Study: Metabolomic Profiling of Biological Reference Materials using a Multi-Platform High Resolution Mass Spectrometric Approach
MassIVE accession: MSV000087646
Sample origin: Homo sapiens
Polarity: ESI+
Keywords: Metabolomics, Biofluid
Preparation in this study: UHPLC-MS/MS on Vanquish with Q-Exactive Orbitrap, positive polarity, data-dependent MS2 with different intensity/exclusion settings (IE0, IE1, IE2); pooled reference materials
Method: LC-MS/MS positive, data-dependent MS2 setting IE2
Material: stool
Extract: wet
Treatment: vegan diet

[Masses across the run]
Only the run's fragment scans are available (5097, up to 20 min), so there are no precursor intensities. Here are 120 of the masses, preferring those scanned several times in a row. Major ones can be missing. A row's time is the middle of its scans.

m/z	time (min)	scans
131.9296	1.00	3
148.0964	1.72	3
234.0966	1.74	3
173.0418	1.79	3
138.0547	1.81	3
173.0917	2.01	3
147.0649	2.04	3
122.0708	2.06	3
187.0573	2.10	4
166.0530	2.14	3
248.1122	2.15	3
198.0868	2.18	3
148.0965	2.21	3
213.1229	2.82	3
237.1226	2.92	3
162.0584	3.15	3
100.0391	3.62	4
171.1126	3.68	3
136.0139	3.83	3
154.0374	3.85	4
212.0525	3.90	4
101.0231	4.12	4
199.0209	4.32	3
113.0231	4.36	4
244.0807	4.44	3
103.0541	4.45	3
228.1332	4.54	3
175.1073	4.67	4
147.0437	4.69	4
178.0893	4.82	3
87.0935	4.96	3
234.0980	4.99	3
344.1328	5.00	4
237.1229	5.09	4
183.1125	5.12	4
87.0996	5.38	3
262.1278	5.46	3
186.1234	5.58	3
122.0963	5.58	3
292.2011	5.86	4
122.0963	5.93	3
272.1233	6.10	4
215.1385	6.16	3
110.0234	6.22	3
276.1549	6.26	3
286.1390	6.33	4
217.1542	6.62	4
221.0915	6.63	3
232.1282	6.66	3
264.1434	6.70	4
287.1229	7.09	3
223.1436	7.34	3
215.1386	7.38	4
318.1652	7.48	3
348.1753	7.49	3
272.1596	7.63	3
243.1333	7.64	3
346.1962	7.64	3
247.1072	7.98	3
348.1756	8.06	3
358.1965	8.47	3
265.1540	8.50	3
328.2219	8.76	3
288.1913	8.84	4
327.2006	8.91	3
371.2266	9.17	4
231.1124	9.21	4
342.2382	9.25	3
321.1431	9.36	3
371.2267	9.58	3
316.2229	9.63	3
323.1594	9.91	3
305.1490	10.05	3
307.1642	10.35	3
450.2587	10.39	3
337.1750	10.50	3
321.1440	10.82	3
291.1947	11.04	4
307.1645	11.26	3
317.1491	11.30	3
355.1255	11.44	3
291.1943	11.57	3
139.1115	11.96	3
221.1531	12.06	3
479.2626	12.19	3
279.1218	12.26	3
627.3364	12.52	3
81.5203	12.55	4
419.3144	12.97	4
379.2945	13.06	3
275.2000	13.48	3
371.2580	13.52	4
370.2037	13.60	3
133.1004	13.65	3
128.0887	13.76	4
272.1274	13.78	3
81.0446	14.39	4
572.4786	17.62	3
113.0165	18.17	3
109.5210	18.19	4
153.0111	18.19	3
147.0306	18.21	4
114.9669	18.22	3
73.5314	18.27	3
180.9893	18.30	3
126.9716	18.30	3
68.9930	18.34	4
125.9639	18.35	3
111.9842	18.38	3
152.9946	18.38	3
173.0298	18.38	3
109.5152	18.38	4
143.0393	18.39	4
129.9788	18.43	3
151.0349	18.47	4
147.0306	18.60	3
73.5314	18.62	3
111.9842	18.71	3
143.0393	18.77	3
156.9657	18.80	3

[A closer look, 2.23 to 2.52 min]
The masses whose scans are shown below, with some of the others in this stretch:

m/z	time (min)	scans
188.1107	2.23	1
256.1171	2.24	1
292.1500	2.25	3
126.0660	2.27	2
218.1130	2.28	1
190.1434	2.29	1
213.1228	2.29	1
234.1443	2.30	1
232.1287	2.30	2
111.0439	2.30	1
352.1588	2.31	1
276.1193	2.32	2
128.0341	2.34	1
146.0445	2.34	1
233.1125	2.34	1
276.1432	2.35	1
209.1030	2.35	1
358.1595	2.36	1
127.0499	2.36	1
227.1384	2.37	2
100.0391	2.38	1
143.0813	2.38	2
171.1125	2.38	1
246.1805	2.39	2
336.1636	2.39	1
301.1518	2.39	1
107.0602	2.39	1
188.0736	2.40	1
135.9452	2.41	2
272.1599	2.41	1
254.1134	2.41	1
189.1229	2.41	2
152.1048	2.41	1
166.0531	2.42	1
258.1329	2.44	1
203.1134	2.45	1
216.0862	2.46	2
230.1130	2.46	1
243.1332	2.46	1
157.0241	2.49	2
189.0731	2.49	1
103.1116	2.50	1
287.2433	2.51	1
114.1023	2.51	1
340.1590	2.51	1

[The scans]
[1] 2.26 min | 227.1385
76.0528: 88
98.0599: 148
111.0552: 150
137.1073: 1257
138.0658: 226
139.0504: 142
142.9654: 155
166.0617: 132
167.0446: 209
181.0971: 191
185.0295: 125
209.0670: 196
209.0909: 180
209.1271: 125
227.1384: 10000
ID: Best ion formula, uncertain: C11H19N2O3+. Estimated probability 0.71.
Assigned peaks: 98.0599 C5H8NO+; 111.0552 C5H7N2O+; 137.1073 C8H13N2+ (C3H6O3 lost); 139.0504 C6H7N2O2+ (C5H12O lost); 166.0617 C9H10O3+•; 181.0971 C9H13N2O2+ (C2H6O lost); 227.1384 C11H19N2O3+ precursor

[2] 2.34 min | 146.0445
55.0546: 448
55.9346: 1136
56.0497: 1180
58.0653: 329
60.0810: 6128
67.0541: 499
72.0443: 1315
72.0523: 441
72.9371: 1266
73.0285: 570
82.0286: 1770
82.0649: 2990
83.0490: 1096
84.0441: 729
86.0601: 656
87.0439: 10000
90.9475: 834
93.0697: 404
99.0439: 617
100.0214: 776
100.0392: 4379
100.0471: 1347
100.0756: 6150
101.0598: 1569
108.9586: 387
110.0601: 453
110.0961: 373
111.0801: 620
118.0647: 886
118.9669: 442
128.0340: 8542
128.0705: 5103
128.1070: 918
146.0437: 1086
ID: Ion formula C5H8NO4+; adduct and structure open. Estimated probability 0.99.
Assigned peaks: 55.0546 C4H7+ (CHNO4 lost); 56.0497 C3H6N+ (C2H2O4 lost); 72.0443 C3H6NO+ (C2H2O3 lost); 73.0285 C3H5O2+ (C2H3NO2 lost); 82.0286 C4H4NO+ (CH2O2 + H2O lost); 84.0441 C4H6NO+ (CH2O3 lost); 87.0439 C4H7O2+ (CHNO2 lost); 100.0392 C4H6NO2+ (CH2O2 lost); 128.0340 C5H6NO3+ (H2O lost); 146.0437 C5H8NO4+ precursor

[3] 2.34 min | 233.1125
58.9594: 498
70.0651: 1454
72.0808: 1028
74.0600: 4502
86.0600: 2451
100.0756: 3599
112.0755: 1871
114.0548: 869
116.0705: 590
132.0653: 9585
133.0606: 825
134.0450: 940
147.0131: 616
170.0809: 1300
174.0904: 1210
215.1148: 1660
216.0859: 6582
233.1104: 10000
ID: Neutral losses: NH3 to 216.0859. Fragments with one fitting formula: 170.0809 C8H12NO3+, 132.0653 C5H10NO3+, 116.0705 C5H10NO2+, 114.0548 C5H8NO2+, 112.0755 C6H10NO+, 100.0756 C5H10NO+, 86.0600 C4H8NO+, 74.0600 C3H8NO+, 72.0808 C4H10N+, 70.0651 C4H8N+. Often a marker: 70.0651 (proline immonium); isomers are possible.

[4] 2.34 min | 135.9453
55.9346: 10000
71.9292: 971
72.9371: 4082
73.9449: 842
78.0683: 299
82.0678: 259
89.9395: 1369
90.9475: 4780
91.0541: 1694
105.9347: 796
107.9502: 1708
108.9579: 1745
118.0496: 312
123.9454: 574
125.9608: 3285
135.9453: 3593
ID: Reads as inorganic or metal-containing ion. Estimated probability 0.80.

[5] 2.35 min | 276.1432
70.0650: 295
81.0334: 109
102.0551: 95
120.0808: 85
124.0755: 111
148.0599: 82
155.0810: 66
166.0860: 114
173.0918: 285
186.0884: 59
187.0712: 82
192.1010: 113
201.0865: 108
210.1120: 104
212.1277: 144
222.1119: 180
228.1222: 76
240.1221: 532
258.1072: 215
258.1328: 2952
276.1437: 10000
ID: C12H22NO6+; most likely C12H21NO6 as [M+H]+. No structure assigned. Estimated probability 0.78.
Assigned peaks: 70.0650 C4H8N+; 212.1277 C11H18NO3+ (CH2O2 + H2O lost); 222.1119 C12H16NO3+ (3 H2O lost); 240.1221 C12H18NO4+ (2 H2O lost); 258.1328 C12H20NO5+ (H2O lost); 276.1437 C12H22NO6+ precursor

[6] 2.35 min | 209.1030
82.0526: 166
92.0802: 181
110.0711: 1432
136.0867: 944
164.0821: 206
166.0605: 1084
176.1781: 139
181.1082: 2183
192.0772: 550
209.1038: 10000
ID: Ion formula C9H13N4O2+; adduct and structure open. Estimated probability 1.00.
Assigned peaks: 110.0711 C5H8N3+ (C4H5NO2 lost); 136.0867 C7H10N3+ (C2H3NO2 lost); 164.0821 C8H10N3O+ (CH3NO lost); 166.0605 C7H8N3O2+ (C2H5N lost); 181.1082 C8H13N4O+ (CO lost); 192.0772 C9H10N3O2+ (NH3 lost); 209.1038 C9H13N4O2+ precursor

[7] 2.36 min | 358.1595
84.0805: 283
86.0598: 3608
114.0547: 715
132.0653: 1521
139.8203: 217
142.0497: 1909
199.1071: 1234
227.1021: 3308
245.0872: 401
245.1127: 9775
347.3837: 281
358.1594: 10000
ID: C15H24N3O7+; most likely C15H23N3O7 as [M+H]+. No structure assigned. Estimated probability 0.97.
Assigned peaks: 86.0598 C4H8NO+; 114.0547 C5H8NO2+; 132.0653 C5H10NO3+; 142.0497 C6H8NO3+; 199.1071 C9H15N2O3+; 227.1021 C10H15N2O4+; 245.1127 C10H17N2O5+; 358.1594 C15H24N3O7+ precursor
Candidates for C15H23N3O7 [M+H]+, with the chance of each: O=C(O)C1CC(O)CN1C(=O)C1CC(O)CN1C(=O)C1CC(O)CN1 (23%); CCC(=O)NCC(=O)N1CC(O)CC1C(=O)N1CC(O)CC1C(=O)O (in silico) (4%); other (73%)

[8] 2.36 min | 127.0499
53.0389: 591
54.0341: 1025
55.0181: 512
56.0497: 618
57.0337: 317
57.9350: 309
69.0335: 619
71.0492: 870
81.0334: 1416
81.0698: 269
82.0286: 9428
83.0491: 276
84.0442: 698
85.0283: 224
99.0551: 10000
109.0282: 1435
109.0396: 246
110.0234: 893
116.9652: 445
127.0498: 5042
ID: C5H7N2O2+; most likely C5H6N2O2 as [M+H]+. No structure assigned. Estimated probability 0.83.
Assigned peaks: 53.0389 C4H5+ (CH2N2O2 lost); 54.0341 C3H4N+ (C2H3NO2 lost); 55.0181 C3H3O+ (C2H4N2O lost); 56.0497 C3H6N+ (C2HNO2 lost); 69.0335 C4H5O+ (CH2N2O lost); 71.0492 C4H7O+ (CN2O lost); 82.0286 C4H4NO+ (CH3NO lost); 84.0442 C4H6NO+ (HNCO lost); 99.0551 C4H7N2O+ (CO lost); 110.0234 C5H4NO2+ (NH3 lost); 127.0498 C5H7N2O2+ precursor

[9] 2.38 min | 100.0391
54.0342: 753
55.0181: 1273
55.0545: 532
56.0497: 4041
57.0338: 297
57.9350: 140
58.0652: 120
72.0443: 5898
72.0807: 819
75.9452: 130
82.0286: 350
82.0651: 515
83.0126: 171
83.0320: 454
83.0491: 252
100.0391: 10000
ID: C4H6NO2+; most likely C4H5NO2 as [M+H]+. No structure assigned. Estimated probability 0.96.
Assigned peaks: 54.0342 C3H4N+ (CH2O2 lost); 55.0181 C3H3O+ (CH3NO lost); 56.0497 C3H6N+ (CO2 lost); 57.0338 C3H5O+ (HNCO lost); 72.0443 C3H6NO+ (CO lost); 82.0286 C4H4NO+ (H2O lost); 100.0391 C4H6NO2+ precursor
Candidates for C4H5NO2 [M+H]+, with the chance of each: Succinimide, O=C1CCC(=O)N1 (17%); 5-iminooxolan-2-one, N=C1CCC(=O)O1 (12%); other (71%)

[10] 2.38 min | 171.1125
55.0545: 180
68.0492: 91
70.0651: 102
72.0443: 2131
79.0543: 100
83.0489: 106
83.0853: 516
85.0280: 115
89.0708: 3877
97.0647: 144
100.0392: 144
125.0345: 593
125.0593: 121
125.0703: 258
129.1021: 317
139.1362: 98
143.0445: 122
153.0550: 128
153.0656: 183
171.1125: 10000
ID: C8H15N2O2+; most likely C8H14N2O2 as [M+H]+. No structure assigned. Estimated probability 0.72.
Assigned peaks: 55.0545 C4H7+; 72.0443 C3H6NO+ (C5H9NO lost); 83.0853 C6H11+ (C2H4N2O2 lost); 89.0708 C3H9N2O+ (C5H6O lost); 125.0703 C6H9N2O+ (C2H6O lost); 129.1021 C6H13N2O+ (C2H2O lost); 171.1125 C8H15N2O2+ precursor

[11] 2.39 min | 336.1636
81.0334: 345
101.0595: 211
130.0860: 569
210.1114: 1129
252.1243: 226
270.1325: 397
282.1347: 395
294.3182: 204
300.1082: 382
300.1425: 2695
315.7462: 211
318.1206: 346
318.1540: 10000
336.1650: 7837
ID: C14H26NO8+; most likely C14H25NO8 as [M+H]+. No structure assigned. Estimated probability 0.79.
Assigned peaks: 130.0860 C6H12NO2+; 210.1114 C11H16NO3+; 300.1425 C14H22NO6+ (2 H2O lost); 318.1540 C14H24NO7+ (H2O lost); 336.1650 C14H26NO8+ precursor

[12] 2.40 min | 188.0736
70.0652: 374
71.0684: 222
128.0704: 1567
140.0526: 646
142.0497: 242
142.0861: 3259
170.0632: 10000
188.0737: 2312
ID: Ion formula C8H14NO2S+; adduct and structure open. Estimated probability 1.00.
Assigned peaks: 128.0704 C6H10NO2+ (C2H4S lost); 140.0526 C7H10NS+ (CH4O2 lost); 142.0861 C7H12NO2+ (CH2S lost); 170.0632 C8H12NOS+ (H2O lost); 188.0737 C8H14NO2S+ precursor

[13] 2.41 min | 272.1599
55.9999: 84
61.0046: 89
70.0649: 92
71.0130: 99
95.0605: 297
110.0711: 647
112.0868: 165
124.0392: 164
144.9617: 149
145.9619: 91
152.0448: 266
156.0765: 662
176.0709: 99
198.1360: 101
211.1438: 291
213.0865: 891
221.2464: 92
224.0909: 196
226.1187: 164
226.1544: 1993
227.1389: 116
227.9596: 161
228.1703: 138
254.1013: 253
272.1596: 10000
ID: C12H22N3O4+; most likely C12H21N3O4 as [M+H]+. No structure assigned. Estimated probability 0.74.
Assigned peaks: 70.0649 C4H8N+; 71.0130 C3H3O2+; 95.0605 C5H7N2+; 110.0711 C5H8N3+; 112.0868 C5H10N3+; 124.0392 C6H6NO2+; 156.0765 C6H10N3O2+; 176.0709 C10H10NO2+; 211.1438 C11H19N2O2+ (CH3NO2 lost); 213.0865 C9H13N2O4+ (C3H9N lost); 226.1187 C10H16N3O3+ (C2H6O lost); 226.1544 C11H20N3O2+ (CH2O2 lost); 227.1389 C11H19N2O3+ (CH3NO lost); 228.1703 C11H22N3O2+ (CO2 lost); 272.1596 C12H22N3O4+ precursor

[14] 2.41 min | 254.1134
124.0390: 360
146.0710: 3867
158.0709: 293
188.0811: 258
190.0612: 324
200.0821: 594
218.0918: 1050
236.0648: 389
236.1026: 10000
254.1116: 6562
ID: Neutral losses: H2O to 236.1026, 2 H2O to 218.0918. Candidate ion formulas, none certain: C11H16N3O4+ 0.85. Top candidate: [M+H]+ of C11H15N3O4. If C11H16N3O4+: fragments: 236.1026 C11H14N3O3+, 218.0918 C11H12N3O2+, 200.0821 C11H10N3O+, 146.0710 C8H8N3+.

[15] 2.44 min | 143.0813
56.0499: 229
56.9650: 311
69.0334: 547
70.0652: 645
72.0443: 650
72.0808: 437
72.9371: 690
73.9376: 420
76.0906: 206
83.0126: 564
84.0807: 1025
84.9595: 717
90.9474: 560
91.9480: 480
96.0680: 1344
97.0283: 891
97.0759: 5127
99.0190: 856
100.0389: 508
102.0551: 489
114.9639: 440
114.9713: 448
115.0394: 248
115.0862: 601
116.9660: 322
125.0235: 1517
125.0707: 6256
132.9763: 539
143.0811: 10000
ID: C6H11N2O2+; most likely C6H10N2O2 as [M+H]+. No structure assigned. Estimated probability 0.82.
Assigned peaks: 69.0334 C4H5O+ (C2H6N2O lost); 70.0652 C4H8N+ (C2H3NO2 lost); 72.0443 C3H6NO+ (C3H5NO lost); 72.0808 C4H10N+ (C2HNO2 lost); 83.0126 C4H3O2+ (C2H8N2 lost); 84.0807 C5H10N+ (CHNO2 lost); 97.0283 C5H5O2+ (CH6N2 lost); 97.0759 C5H9N2+ (CH2O2 lost); 99.0190 C3H3N2O2+ (C3H8 lost); 100.0389 C4H6NO2+ (C2H5N lost); 102.0551 C4H8NO2+ (C2H3N lost); 115.0862 C5H11N2O+ (CO lost); 125.0707 C6H9N2O+ (H2O lost); 143.0811 C6H11N2O2+ precursor

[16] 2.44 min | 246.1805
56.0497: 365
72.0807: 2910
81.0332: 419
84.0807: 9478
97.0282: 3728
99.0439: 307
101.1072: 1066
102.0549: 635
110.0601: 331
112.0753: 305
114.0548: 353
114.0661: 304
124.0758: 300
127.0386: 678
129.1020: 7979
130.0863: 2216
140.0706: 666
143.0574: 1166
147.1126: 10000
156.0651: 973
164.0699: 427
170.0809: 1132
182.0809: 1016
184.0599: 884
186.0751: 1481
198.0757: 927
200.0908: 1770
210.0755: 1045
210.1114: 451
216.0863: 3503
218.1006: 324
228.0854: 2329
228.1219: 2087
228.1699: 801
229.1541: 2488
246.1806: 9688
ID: C11H24N3O3+; most likely C11H23N3O3 as [M+H]+. No structure assigned. Estimated probability 0.98. Likely class: Carboxylic acids and derivatives.
Assigned peaks: 72.0807 C4H10N+; 81.0332 C5H5O+; 84.0807 C5H10N+; 97.0282 C5H5O2+; 101.1072 C5H13N2+; 102.0549 C4H8NO2+; 127.0386 C6H7O3+; 129.1020 C6H13N2O+; 130.0863 C6H12NO2+; 147.1126 C6H15N2O2+ (C5H9NO lost); 228.1699 C11H22N3O2+ (H2O lost); 229.1541 C11H21N2O3+ (NH3 lost); 246.1806 C11H24N3O3+ precursor
Candidates for C11H23N3O3 [M+H]+, with the chance of each: Valyllysine, CC(C)C(N)C(=O)NC(CCCCN)C(=O)O (29%); Lysylvaline, CC(C)C(NC(=O)C(N)CCCCN)C(=O)O (13%); CCCC(N)C(=O)NC(CCCCN)C(=O)O (in silico) (3%); other (55%)

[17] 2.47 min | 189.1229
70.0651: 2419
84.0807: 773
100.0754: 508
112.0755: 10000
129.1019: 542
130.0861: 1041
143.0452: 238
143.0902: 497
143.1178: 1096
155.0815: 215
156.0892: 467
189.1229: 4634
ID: C8H17N2O3+; most likely C8H16N2O3 as [M+H]+. No structure assigned. Estimated probability 0.92.
Assigned peaks: 70.0651 C4H8N+; 84.0807 C5H10N+; 100.0754 C5H10NO+ (C3H7NO2 lost); 112.0755 C6H10NO+ (C2H7NO2 lost); 129.1019 C6H13N2O+ (C2H4O2 lost); 130.0861 C6H12NO2+ (C2H5NO lost); 143.1178 C7H15N2O+ (CH2O2 lost); 189.1229 C8H17N2O3+ precursor
Candidates for C8H16N2O3 [M+H]+, with the chance of each: CC(=O)NCCCC(N)CC(=O)O (30%); N-alpha-acetyllysine, CC(=O)NC(CCCCN)C(=O)O (11%); other (59%)

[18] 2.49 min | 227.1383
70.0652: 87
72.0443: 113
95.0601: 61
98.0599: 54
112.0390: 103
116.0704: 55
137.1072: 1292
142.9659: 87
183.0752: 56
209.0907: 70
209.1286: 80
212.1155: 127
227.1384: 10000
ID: Best ion formula, uncertain: C11H19N2O3+. This scan alone may not settle the call. Estimated probability 0.72.
Assigned peaks: 70.0652 C4H8N+; 72.0443 C3H6NO+; 95.0601 C5H7N2+; 98.0599 C5H8NO+; 112.0390 C5H6NO2+; 116.0704 C5H10NO2+; 137.1072 C8H13N2+ (C3H6O3 lost); 183.0752 C8H11N2O3+ (C3H8 lost); 209.1286 C11H17N2O2+ (H2O lost); 227.1384 C11H19N2O3+ precursor

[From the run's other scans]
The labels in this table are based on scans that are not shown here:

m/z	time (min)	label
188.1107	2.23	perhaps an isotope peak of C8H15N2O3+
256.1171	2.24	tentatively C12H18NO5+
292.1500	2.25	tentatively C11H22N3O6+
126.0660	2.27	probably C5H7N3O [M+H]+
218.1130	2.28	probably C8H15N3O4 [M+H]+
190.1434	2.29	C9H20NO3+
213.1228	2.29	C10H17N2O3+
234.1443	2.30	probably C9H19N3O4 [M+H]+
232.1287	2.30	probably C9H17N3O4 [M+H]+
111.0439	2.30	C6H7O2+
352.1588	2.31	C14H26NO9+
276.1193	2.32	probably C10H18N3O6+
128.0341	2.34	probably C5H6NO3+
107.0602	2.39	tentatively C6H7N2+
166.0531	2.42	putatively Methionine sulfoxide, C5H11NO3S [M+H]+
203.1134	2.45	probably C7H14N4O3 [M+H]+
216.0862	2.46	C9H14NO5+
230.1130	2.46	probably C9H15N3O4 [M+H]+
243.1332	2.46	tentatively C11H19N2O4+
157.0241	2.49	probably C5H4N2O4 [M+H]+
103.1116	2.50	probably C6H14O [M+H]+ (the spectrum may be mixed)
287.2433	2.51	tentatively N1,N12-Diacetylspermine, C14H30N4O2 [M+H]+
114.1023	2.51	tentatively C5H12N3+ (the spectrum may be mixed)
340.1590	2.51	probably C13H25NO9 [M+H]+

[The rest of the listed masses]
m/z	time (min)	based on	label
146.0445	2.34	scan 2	C5H8NO4+
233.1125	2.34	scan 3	no label
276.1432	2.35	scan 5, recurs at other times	probably C12H21NO6 [M+H]+ (perhaps background, or a peak's tail)
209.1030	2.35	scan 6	C9H13N4O2+
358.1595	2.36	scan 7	probably C15H23N3O7 [M+H]+
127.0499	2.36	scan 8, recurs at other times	probably C5H6N2O2 [M+H]+ (perhaps background, or a peak's tail)
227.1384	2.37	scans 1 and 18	tentatively C11H19N2O3+
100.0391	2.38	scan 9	probably C4H5NO2 [M+H]+
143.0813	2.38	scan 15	probably C6H10N2O2 [M+H]+
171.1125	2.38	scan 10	probably C8H14N2O2 [M+H]+
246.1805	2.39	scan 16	probably C11H23N3O3 [M+H]+
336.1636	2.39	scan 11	probably C14H25NO8 [M+H]+
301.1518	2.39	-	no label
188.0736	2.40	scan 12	C8H14NO2S+
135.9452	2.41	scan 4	probably an inorganic or metal-containing ion
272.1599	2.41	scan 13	probably C12H21N3O4 [M+H]+
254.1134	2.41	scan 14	no label
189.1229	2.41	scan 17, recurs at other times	probably C8H16N2O3 [M+H]+ (perhaps background, or a peak's tail)
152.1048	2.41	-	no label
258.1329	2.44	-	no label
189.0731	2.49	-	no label